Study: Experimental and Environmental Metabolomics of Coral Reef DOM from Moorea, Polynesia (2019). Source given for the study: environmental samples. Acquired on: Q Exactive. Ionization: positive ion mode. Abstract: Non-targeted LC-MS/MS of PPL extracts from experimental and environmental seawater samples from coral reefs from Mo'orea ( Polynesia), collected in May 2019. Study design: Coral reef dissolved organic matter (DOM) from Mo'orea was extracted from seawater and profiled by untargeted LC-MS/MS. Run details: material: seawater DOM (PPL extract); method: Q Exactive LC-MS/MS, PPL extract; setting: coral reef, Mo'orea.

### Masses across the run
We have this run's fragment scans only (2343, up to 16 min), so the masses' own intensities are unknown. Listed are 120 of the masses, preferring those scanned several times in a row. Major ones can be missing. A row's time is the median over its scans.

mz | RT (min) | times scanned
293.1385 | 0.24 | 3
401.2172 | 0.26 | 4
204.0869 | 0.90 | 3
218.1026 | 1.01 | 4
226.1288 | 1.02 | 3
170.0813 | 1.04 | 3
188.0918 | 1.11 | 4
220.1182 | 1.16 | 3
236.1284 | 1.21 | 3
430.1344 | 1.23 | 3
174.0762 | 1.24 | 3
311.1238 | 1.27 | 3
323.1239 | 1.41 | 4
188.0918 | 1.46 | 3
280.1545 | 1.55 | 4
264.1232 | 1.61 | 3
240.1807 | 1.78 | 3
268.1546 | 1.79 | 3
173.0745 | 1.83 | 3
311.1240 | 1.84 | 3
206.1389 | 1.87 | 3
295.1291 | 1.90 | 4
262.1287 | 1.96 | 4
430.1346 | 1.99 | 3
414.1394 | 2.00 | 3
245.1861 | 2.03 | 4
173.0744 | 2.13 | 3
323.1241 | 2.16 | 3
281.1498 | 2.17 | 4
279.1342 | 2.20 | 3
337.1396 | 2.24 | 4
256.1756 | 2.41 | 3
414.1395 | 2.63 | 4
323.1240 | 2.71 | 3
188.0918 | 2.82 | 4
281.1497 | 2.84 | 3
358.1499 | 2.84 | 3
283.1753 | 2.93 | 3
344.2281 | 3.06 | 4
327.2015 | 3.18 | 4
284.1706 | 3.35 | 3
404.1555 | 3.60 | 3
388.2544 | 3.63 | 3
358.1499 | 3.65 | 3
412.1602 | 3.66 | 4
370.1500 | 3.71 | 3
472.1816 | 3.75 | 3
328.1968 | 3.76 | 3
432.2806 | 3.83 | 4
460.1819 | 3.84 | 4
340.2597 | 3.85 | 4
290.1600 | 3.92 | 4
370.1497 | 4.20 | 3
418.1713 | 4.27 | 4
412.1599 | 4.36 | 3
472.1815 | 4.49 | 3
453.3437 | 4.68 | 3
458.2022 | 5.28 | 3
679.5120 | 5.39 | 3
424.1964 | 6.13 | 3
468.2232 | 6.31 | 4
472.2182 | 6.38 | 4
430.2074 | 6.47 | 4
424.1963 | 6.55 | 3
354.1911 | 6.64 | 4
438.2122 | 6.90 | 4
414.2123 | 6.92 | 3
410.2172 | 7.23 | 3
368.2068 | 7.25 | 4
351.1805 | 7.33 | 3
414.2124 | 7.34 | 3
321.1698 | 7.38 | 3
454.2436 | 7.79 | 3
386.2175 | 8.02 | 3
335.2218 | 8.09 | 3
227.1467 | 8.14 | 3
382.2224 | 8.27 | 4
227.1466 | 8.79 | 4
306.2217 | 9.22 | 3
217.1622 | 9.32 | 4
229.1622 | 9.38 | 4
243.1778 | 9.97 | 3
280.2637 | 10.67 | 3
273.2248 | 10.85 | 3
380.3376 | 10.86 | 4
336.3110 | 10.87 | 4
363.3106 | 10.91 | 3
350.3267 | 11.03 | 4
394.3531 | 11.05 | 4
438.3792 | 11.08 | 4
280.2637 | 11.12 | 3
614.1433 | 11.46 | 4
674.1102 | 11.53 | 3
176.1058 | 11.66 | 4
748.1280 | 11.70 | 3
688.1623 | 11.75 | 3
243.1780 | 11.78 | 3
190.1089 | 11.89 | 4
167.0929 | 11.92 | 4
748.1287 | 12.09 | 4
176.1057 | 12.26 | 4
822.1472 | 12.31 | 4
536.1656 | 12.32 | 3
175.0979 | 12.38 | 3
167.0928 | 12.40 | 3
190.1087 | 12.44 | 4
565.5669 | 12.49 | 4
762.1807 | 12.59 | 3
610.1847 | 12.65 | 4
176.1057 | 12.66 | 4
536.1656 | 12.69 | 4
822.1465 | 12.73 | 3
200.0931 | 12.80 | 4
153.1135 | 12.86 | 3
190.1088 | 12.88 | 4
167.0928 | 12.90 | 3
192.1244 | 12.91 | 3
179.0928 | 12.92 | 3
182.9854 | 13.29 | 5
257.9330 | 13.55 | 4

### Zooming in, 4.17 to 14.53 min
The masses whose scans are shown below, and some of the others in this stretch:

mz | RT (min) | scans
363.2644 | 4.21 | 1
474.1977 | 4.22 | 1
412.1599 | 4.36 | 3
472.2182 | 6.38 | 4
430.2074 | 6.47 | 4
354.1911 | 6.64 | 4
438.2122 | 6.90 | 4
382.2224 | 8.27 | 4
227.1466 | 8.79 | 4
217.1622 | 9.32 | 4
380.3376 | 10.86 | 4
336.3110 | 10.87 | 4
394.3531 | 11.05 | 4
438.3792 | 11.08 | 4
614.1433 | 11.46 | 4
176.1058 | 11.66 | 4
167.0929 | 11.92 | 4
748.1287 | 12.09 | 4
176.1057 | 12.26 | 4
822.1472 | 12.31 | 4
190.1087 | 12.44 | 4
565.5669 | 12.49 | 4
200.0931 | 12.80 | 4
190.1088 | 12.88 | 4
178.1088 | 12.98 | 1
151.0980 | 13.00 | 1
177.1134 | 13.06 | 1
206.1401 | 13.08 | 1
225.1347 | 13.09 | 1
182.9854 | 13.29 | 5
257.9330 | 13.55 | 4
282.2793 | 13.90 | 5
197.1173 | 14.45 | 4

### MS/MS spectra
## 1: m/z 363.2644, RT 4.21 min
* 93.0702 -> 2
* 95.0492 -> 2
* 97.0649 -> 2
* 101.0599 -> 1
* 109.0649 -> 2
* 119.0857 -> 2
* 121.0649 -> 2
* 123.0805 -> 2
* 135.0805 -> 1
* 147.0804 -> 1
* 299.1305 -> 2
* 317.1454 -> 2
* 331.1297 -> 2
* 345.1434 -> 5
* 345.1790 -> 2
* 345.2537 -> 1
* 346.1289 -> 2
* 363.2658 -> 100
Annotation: Neutral losses: H2O to 345.2537. Ion formula probably C21H35N2O3+.

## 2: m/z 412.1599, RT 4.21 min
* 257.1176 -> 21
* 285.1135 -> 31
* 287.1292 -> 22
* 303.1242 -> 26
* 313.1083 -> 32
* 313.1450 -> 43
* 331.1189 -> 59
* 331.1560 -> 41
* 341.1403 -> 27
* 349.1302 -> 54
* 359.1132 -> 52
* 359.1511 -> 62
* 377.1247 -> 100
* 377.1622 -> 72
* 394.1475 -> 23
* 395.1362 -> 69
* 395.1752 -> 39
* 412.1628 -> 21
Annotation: Assigned product ions: 377.1247 C19H21O8+, 331.1189 C18H19O6+. Ion C19H26NO9+, likely [M+NH4]+ of C19H22O9; structure open.

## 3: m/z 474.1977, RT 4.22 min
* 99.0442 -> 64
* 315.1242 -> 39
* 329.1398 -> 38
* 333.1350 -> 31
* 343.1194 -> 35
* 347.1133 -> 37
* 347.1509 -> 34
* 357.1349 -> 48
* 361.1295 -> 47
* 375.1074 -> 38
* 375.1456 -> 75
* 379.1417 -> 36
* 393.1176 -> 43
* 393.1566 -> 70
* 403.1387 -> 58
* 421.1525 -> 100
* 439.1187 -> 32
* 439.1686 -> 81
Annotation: Assigned ions: 403.1387 C21H23O8+, 99.0442 C5H7O2+. Ion C21H32NO11+, likely [M+NH4]+ of C21H28O11; structure open.

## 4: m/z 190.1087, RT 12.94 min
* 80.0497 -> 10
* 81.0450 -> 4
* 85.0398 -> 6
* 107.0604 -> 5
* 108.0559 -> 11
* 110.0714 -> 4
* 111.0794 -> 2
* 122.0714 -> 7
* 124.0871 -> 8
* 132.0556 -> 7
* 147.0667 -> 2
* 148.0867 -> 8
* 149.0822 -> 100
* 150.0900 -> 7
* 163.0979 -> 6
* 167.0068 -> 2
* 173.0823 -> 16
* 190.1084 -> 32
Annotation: Composition C9H12N5+; not identified further. Estimated probability 0.99.

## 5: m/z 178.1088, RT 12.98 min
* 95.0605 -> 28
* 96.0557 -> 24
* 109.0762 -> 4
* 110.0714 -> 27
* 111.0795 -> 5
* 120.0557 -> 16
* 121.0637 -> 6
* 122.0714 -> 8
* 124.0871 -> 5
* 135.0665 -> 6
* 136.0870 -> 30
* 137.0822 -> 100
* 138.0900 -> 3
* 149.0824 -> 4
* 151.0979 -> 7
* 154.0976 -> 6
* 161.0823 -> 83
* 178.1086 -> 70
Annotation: Composition C8H12N5+; not identified further. Estimated probability 1.00.

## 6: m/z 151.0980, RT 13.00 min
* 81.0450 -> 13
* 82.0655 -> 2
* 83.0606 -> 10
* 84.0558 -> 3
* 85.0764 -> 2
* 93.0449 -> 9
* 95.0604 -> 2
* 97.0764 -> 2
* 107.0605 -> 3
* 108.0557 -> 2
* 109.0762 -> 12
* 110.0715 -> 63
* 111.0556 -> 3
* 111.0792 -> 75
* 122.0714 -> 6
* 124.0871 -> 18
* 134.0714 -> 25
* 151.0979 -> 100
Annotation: Assigned ions: 134.0714 C7H8N3+, 124.0871 C6H10N3+, 110.0715 C5H8N3+. Composition C7H11N4+; not identified further. Estimated probability 0.99.

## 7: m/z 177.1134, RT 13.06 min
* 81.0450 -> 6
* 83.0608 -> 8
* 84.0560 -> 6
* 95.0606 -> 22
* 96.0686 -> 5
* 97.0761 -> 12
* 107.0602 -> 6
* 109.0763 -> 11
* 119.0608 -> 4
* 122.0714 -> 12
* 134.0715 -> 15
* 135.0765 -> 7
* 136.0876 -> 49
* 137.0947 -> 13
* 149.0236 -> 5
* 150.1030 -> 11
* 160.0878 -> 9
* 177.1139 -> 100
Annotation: Composition C9H13N4+; not identified further. Estimated probability 1.00.

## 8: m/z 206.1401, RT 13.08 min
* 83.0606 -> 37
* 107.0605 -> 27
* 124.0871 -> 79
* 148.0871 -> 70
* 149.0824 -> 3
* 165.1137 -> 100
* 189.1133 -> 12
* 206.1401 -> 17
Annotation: Fragment formulas: 165.1137 C8H13N4+, 148.0871 C8H10N3+, 124.0871 C6H10N3+. Composition C10H16N5+; not identified further. Estimated probability 1.00.

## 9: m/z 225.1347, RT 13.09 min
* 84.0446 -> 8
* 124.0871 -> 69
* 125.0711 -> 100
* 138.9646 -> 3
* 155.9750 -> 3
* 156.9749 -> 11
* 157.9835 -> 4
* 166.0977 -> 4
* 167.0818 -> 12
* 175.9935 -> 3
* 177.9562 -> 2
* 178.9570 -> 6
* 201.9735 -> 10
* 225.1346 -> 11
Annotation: Composition C10H17N4O2+; not identified further. This ion alone may not settle the call. Estimated probability 0.97.

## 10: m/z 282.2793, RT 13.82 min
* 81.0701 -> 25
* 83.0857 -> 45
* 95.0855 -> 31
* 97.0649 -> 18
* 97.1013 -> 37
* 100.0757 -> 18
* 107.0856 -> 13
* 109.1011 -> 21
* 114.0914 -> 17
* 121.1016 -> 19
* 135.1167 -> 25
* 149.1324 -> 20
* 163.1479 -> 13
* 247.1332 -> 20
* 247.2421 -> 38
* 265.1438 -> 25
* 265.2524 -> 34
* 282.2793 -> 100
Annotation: C18H35NO, [M+H]+: FA 18:1 amide or an isomer (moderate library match). Class: fatty acid amide.

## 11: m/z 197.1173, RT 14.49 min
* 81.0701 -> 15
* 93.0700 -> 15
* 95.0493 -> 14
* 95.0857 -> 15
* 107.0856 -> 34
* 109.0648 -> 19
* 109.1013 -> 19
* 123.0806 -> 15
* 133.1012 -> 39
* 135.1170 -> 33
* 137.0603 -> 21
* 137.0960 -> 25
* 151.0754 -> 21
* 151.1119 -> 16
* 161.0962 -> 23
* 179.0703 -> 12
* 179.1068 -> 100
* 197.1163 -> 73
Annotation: Level 3: C11H16O3 | [M+H]+ | Loliolide or isomer | CC12CC(O)CC(C)(C)C1=CC(=O)O2. (Organoheterocyclic compounds / Benzofurans)

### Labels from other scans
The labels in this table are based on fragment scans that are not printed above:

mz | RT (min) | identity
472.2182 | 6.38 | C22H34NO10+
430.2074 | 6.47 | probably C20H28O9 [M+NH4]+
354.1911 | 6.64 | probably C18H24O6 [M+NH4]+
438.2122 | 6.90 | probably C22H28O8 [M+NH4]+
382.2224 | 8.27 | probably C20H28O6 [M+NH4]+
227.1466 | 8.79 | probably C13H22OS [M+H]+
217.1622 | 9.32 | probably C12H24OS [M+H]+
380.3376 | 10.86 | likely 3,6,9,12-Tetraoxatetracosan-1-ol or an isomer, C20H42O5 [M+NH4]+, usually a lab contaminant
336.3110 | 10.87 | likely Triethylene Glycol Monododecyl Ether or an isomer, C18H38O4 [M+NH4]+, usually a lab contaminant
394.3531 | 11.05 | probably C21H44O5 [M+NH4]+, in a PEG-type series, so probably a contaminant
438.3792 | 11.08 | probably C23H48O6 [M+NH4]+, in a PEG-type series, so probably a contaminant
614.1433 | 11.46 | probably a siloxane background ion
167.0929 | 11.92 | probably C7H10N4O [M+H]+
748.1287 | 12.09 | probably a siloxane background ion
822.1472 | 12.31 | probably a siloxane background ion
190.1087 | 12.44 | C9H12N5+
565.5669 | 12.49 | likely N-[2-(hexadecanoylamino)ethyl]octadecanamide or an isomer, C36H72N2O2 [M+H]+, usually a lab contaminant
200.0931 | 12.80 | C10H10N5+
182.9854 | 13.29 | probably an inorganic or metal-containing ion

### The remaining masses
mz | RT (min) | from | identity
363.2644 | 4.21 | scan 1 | tentatively C21H35N2O3+
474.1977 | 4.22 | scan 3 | probably C21H28O11 [M+NH4]+
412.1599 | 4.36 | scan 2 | probably C19H22O9 [M+NH4]+
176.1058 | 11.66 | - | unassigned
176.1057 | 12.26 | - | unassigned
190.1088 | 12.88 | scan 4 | C9H12N5+
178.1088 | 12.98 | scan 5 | C8H12N5+
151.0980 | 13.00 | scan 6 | C7H11N4+
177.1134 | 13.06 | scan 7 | C9H13N4+
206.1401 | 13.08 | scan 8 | C10H16N5+
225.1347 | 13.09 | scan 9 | probably C10H17N4O2+
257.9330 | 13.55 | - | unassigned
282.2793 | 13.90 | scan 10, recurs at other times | tentatively FA 18:1 amide or an isomer, C18H35NO [M+H]+, usually a lab contaminant (perhaps background, or a peak's tail)
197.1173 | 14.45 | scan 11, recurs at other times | tentatively Loliolide or an isomer, C11H16O3 [M+H]+ (perhaps background, or a peak's tail)